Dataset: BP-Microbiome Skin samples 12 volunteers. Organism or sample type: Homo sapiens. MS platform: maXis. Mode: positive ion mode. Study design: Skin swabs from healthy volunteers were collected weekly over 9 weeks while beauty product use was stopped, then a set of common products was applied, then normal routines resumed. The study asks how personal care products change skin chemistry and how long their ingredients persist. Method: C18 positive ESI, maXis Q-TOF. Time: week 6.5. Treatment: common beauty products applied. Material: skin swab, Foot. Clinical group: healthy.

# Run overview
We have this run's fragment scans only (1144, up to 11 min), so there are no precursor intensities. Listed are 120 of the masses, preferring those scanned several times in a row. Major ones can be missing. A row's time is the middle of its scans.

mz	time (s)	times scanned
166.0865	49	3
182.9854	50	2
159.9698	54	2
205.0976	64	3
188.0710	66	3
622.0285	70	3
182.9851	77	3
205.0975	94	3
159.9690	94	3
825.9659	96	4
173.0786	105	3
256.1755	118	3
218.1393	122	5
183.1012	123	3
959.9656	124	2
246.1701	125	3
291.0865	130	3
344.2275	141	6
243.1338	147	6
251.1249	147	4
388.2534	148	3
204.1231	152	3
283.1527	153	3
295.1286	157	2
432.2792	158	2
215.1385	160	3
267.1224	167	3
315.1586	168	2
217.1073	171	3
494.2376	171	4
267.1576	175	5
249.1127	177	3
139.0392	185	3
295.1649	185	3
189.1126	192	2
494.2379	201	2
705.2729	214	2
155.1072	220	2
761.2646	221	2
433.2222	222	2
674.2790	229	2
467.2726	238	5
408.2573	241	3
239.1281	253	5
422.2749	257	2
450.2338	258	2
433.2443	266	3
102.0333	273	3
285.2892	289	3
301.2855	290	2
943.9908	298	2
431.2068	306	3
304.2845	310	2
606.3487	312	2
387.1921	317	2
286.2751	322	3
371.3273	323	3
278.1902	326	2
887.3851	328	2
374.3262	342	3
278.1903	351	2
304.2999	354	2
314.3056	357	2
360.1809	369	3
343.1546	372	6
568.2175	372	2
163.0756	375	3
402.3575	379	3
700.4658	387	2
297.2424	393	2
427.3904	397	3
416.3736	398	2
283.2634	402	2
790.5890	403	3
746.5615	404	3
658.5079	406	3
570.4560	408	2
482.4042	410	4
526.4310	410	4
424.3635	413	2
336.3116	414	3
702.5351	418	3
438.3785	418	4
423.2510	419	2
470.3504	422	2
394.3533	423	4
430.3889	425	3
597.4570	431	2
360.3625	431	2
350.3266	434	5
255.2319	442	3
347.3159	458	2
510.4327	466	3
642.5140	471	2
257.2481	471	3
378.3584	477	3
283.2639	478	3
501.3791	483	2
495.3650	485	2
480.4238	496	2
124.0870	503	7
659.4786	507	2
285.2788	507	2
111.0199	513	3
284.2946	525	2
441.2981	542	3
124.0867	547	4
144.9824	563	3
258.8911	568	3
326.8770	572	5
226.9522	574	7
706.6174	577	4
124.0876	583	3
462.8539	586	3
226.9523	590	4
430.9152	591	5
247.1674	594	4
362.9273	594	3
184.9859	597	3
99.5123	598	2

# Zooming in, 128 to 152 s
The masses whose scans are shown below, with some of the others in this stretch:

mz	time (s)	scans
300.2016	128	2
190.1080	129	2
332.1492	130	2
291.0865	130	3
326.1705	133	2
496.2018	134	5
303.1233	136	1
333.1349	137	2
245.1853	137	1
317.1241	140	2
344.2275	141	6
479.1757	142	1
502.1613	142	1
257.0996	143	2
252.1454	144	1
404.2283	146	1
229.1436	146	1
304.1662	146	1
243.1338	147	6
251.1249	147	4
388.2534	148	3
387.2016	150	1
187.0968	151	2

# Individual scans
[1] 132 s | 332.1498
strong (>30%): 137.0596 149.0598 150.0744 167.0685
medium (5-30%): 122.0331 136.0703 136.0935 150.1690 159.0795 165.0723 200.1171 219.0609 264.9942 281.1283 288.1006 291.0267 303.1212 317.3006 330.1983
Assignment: Ion C18H22NO5+, likely [M+H]+ of C18H21NO5; structure open. This scan alone may not settle the call.
Assigned peaks:
- 137.0596 = C8H9O2+ (C10H13NO3 lost)
- 149.0598 = C9H9O2+ (C9H13NO3 lost)
- 150.0744 = C5H12NO4+ (C13H10O lost)
- 159.0795 = C11H11O+ (C7H11NO4 lost)
- 167.0685 = C9H11O3+ (C9H11NO2 lost)
- 303.1212 = C17H19O5+ (CH3N lost)

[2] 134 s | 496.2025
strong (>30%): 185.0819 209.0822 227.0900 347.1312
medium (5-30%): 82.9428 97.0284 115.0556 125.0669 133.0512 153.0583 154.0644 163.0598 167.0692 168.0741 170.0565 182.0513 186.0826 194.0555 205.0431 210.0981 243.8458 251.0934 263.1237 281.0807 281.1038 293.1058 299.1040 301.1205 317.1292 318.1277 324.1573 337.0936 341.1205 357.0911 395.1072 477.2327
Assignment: Likely Kelampayoside A, COc1cc(OC2OC(COC3OCC(O)(CO)C3O)C(O)C(O)C2O)cc(OC)c1OC or a close isomer (C20H30O13, [M+NH4]+).
Chance of each structure for C20H30O13 [M+NH4]+:
- Kelampayoside A, COc1cc(OC2OC(COC3OCC(O)(CO)C3O)C(O)C(O)C2O)cc(OC)c1OC: 0.20
- COc1cc(OC2OC(COC3OCC(O)C(O)C3O)C(O)C(O)C2O)cc(OC)c1OC: 0.11
- COc1cc(OC2OC(COC3OC(CO)C(O)C3O)C(O)C(O)C2O)cc(OC)c1OC: 0.05
- something else: 0.64
Assigned peaks:
- 97.0284 = C5H5O2+
- 154.0644 = C11H8N+
- 163.0598 = C6H11O5+
- 167.0692 = C9H11O3+
- 185.0819 = C9H13O4+
- 209.0822 = C11H13O4+
- 210.0981 = C7H16NO6+
- 227.0900 = C11H15O5+
- 347.1312 = C15H23O9+ (C5H11NO4 lost)

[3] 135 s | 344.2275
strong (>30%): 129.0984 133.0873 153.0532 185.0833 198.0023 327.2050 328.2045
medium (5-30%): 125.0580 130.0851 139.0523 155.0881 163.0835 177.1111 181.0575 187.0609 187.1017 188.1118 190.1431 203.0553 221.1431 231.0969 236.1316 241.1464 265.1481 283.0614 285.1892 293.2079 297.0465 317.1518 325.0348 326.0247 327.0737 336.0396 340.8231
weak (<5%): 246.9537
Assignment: Ion formula C14H34NO8+; adduct and structure open. This scan alone may not settle the call.

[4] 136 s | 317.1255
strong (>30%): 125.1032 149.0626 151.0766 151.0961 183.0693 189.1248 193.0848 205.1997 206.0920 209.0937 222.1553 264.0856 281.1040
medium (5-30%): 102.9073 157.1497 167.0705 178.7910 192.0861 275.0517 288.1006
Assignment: Tentative composition C14H21O8+. This scan alone may not settle the call.

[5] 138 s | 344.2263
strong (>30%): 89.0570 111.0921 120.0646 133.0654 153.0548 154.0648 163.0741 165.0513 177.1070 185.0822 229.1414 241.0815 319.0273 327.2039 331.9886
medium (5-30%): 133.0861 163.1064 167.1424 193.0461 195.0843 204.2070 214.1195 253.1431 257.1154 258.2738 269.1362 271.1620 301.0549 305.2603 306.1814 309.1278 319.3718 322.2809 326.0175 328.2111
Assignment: Ion formula C14H34NO8+; adduct and structure open. This scan alone may not settle the call.

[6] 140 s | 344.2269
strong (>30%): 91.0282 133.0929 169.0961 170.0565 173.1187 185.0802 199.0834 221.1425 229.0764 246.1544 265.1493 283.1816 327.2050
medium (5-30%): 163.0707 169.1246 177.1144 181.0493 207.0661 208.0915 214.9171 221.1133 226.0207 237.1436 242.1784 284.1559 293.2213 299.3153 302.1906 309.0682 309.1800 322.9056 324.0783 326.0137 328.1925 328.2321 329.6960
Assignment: Tentative composition C14H34NO8+. This scan alone may not settle the call. Some main peaks are unassigned, so the spectrum may be mixed.

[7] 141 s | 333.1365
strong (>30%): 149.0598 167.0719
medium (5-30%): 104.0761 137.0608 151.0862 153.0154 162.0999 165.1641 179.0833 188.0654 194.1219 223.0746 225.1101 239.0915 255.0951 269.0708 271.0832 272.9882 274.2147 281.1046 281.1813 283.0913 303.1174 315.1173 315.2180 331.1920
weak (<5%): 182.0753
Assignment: Tentative composition C18H21O6+. This scan alone may not settle the call.

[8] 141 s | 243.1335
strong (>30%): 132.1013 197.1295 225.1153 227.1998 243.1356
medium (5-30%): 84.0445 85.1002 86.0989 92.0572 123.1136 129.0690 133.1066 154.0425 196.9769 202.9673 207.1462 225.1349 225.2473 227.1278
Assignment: Tentative composition C11H19N2O4+.

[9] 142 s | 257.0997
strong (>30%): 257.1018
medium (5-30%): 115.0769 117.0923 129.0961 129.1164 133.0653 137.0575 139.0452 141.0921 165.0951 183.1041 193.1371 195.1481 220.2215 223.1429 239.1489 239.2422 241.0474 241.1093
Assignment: Ion formula C10H18NaO6+; adduct and structure open. Another ion of the same compound would help confirm this.

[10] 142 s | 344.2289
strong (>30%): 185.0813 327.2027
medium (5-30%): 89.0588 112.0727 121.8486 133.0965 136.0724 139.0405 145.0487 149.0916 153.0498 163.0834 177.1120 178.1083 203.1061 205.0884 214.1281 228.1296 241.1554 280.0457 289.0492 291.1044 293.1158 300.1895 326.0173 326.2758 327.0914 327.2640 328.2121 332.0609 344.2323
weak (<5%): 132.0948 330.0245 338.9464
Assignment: Best structure, with high confidence: heptaethylene glycol, OCCOCCOCCOCCOCCOCCOCCO (C14H30O8, [M+NH4]+). Class: Organooxygen compounds. This scan alone may not settle the call.
Chance of each structure for C14H30O8 [M+NH4]+:
- heptaethylene glycol, OCCOCCOCCOCCOCCOCCOCCO: 0.91
- something else: 0.09
Assigned peaks:
- 89.0588 = C4H9O2+
- 145.0487 = C6H9O4+
- 177.1120 = C8H17O4+
- 178.1083 = C7H16NO4+
- 185.0813 = C9H13O4+
- 327.2027 = C14H31O8+ (NH3 lost)

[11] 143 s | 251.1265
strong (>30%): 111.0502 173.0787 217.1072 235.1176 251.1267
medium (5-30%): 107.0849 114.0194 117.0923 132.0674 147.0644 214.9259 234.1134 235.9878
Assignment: Tentative composition C12H20NaO4+. This scan alone may not settle the call.

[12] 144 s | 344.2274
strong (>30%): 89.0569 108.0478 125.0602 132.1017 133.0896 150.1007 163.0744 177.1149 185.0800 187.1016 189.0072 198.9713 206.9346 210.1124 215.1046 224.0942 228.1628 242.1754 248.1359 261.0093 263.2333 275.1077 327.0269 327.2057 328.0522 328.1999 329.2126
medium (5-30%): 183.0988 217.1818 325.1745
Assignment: Ion formula C14H34NO8+; adduct and structure open. This scan alone may not settle the call. Some main peaks are unassigned, so the spectrum may be mixed.

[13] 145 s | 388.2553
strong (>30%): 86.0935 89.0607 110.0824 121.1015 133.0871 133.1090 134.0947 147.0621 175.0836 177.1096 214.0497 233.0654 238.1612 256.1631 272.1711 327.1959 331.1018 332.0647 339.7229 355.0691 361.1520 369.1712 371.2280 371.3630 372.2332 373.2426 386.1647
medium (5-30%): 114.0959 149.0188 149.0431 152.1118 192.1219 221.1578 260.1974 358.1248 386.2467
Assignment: Tentative composition C16H38NO9+. This scan alone may not settle the call.

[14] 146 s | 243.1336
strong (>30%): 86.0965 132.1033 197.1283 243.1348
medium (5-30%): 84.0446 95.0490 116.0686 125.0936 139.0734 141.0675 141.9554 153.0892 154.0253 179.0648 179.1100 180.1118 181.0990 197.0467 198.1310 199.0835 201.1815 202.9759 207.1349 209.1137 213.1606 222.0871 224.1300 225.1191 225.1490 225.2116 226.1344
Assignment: Ion C11H19N2O4+, likely [M+H]+ of C11H18N2O4; structure open.

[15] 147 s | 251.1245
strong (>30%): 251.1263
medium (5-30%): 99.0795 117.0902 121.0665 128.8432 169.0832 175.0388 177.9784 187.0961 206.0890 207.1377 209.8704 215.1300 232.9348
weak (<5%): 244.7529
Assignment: Tentative composition C12H20NaO4+. This scan alone may not settle the call.

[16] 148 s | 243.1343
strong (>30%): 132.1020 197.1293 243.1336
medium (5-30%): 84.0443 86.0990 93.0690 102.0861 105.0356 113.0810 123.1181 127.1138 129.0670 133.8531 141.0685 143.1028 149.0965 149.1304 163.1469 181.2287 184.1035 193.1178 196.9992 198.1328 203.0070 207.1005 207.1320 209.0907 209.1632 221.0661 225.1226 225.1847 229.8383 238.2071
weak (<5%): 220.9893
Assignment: Ion C11H19N2O4+, likely [M+H]+ of C11H18N2O4; structure open. Class: Carboxylic acids and derivatives.
Chance of each structure for C11H18N2O4 [M+H]+:
- Pyroglutamylleucine, CC(C)CC(NC(=O)C1CCC(=O)N1)C(=O)O: 0.38
- PyroglutamylIsoleucine, CCC(C)C(NC(=O)C1CCC(=O)N1)C(=O)O: 0.16
- 2-[(5-oxopyrrolidine-2-carbonyl)amino]hexanoic acid, CCCCC(NC(=O)C1CCC(=O)N1)C(=O)O: 0.05
- something else: 0.41
Assigned peaks:
- 84.0443 = C4H6NO+ (C7H13NO3 lost)
- 93.0690 = C7H9+ (C4H10N2O4 lost)
- 123.1181 = C9H15+ (C2H4N2O4 lost)
- 129.0670 = C5H9N2O2+ (C6H10O2 lost)
- 132.1020 = C6H14NO2+ (C5H5NO2 lost)
- 149.0965 = C10H13O+ (CH6N2O3 lost)
- 193.1178 = C7H17N2O4+ (C4H2 lost)
- 197.1293 = C10H17N2O2+ (CH2O2 lost)
- 209.0907 = C10H13N2O3+
- 225.1226 = C11H17N2O3+ (H2O lost)
- 243.1336 = C11H19N2O4+ (precursor)

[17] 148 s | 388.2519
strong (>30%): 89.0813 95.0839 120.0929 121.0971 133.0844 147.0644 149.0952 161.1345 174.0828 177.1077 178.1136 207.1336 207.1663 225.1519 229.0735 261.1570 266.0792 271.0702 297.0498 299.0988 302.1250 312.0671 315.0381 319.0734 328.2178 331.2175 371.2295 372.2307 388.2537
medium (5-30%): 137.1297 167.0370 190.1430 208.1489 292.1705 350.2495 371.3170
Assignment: Tentative composition C16H38NO9+. This scan alone may not settle the call. Some main peaks are unassigned, so the spectrum may be mixed.

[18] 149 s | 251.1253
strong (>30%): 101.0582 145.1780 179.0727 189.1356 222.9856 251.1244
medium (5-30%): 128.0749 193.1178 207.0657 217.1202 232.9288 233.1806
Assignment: Tentative composition C12H20NaO4+. This scan alone may not settle the call. Some main peaks are unassigned, so the spectrum may be mixed.

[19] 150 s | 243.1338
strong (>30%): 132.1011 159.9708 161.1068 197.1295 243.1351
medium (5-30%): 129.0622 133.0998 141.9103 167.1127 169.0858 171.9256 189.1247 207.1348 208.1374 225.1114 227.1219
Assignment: Ion C11H19N2O4+, likely [M+H]+ of C11H18N2O4; structure open.
Chance of each structure for C11H18N2O4 [M+H]+:
- Pyroglutamylleucine, CC(C)CC(NC(=O)C1CCC(=O)N1)C(=O)O: 0.30
- PyroglutamylIsoleucine, CCC(C)C(NC(=O)C1CCC(=O)N1)C(=O)O: 0.04
- something else: 0.66
Assigned peaks:
- 132.1011 = C6H14NO2+ (C5H5NO2 lost)
- 133.0998 = C10H13+ (CH6N2O4 lost)
- 161.1068 = C10H13N2+
- 169.0858 = C9H13O3+ (C2H6N2O lost)
- 189.1247 = C8H17N2O3+ (C3H2O lost)
- 197.1295 = C10H17N2O2+ (CH2O2 lost)
- 243.1351 = C11H19N2O4+ (precursor)

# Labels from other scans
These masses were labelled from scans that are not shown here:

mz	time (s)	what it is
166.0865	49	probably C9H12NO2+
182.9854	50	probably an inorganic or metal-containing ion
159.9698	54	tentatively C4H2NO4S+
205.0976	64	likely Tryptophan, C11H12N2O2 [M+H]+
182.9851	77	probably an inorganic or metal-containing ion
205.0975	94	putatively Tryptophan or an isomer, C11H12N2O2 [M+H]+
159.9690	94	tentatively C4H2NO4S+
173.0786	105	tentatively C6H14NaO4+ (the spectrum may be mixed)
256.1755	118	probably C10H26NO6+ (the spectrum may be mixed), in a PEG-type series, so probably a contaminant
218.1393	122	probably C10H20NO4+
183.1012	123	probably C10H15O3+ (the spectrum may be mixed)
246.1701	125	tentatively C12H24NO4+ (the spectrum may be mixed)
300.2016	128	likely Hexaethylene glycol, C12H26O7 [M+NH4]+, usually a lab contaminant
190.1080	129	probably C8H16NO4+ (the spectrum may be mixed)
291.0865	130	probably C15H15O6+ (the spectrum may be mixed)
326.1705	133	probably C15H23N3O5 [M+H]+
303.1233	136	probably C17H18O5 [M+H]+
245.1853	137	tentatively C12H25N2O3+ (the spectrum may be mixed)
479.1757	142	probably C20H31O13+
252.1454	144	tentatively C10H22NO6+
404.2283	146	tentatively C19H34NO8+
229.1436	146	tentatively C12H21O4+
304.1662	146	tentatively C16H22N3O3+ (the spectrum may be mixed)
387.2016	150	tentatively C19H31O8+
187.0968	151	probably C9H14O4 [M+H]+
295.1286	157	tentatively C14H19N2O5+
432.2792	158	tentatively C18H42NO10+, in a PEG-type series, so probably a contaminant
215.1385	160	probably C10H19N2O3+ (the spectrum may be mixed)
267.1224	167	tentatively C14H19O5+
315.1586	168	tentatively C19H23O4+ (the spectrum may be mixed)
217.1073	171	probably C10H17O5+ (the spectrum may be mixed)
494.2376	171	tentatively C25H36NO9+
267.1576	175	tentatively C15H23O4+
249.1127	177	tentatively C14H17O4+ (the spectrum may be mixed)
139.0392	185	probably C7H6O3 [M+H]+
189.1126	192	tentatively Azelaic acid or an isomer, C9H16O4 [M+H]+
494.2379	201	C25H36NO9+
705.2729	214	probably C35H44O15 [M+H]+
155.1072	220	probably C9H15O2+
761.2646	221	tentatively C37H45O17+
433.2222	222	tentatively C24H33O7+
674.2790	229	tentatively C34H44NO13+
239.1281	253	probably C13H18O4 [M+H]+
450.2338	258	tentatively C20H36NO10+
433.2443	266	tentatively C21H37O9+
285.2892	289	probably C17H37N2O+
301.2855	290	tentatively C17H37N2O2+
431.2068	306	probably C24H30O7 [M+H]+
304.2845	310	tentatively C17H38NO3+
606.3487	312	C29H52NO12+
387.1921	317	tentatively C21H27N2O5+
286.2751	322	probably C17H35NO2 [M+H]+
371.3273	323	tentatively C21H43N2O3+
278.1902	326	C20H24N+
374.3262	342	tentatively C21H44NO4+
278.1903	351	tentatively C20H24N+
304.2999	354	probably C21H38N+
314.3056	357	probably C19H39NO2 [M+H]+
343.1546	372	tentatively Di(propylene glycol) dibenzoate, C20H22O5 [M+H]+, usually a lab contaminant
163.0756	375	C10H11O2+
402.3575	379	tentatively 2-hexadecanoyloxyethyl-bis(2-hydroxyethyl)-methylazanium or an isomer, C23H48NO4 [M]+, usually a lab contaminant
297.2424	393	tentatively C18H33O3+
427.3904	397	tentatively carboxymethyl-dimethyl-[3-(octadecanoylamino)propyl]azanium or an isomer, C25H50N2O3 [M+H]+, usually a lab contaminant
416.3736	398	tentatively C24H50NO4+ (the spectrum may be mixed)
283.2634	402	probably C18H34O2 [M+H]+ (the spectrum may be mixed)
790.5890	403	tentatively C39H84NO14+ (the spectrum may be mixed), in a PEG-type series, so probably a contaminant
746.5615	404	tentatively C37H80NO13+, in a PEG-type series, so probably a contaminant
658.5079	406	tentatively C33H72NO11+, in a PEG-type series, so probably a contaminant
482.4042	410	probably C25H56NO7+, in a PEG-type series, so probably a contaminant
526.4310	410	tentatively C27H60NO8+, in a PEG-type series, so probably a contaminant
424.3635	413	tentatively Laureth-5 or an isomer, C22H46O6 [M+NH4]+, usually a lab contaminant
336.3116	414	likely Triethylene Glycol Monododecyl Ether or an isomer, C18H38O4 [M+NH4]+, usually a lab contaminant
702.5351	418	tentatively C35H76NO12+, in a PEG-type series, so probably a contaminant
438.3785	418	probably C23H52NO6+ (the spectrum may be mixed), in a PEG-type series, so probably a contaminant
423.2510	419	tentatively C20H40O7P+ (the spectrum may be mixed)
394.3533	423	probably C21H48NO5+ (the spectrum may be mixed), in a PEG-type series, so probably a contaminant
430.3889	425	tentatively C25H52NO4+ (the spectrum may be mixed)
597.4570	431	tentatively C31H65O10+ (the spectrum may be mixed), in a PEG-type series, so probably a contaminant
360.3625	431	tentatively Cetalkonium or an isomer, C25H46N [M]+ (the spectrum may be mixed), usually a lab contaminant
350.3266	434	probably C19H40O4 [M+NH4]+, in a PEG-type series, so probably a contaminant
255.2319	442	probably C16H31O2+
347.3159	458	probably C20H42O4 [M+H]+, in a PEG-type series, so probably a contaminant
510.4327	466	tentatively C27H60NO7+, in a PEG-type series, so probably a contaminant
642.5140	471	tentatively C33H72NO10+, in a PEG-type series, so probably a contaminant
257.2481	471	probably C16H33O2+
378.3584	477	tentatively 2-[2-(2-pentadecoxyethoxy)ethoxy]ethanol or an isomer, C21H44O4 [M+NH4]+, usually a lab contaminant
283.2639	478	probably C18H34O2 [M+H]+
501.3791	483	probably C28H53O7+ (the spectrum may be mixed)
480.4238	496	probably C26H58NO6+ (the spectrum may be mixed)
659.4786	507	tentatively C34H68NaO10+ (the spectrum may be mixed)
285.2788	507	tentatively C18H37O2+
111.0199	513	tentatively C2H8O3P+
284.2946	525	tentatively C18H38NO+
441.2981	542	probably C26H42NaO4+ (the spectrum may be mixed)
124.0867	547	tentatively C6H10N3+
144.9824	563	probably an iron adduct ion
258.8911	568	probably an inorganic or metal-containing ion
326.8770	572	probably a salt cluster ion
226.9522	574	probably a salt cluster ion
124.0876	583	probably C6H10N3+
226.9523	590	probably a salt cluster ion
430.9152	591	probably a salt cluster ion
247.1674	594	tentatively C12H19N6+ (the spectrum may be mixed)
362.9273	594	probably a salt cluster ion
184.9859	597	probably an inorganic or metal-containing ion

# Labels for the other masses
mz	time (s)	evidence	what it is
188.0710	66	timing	probably [M+H-NH3]+ of the molecule that gives 205.0976 (likely Tryptophan)
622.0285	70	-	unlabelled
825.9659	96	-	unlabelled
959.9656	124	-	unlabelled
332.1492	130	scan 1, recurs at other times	probably C18H21NO5 [M+H]+ (perhaps background, or a peak's tail)
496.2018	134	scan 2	likely Kelampayoside A or an isomer, C20H30O13 [M+NH4]+
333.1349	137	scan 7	tentatively C18H21O6+
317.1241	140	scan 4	tentatively C14H21O8+
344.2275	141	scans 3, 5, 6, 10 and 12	likely heptaethylene glycol, C14H30O8 [M+NH4]+, usually a lab contaminant
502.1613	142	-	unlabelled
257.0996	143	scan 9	probably C10H18NaO6+
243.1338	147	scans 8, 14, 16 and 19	probably C11H18N2O4 [M+H]+
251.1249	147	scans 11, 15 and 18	tentatively C12H20NaO4+
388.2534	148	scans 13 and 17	tentatively C16H38NO9+, in a PEG-type series, so probably a contaminant
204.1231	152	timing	probably [M+NH4]+ of the molecule that gives 187.0968 (C9H14O4)
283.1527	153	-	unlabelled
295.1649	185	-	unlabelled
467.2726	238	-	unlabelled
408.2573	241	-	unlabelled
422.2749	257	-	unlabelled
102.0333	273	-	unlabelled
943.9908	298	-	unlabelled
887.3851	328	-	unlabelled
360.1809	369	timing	probably [M+NH4]+ of the molecule that gives 343.1546 (tentatively Di(propylene glycol) dibenzoate), usually a lab contaminant
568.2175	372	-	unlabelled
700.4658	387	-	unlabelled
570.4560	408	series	likely a PEG-type polymer or detergent, in a series 44.026 Da apart in neutral mass
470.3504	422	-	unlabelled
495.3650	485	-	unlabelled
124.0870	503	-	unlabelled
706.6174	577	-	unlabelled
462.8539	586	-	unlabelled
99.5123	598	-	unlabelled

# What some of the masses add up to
- At 64 s, 2 masses probably come from one molecule, likely Tryptophan (C11H12N2O2): 205.0976 [M+H]+ and 188.0710 [M+H-NH3]+.
- At 151 s, 2 masses probably come from one molecule, C9H14O4: 187.0968 [M+H]+ and 204.1231 [M+NH4]+.
- At 372 s, 2 masses probably come from one molecule, tentatively Di(propylene glycol) dibenzoate (C20H22O5), usually a lab contaminant: 343.1546 [M+H]+ and 360.1809 [M+NH4]+.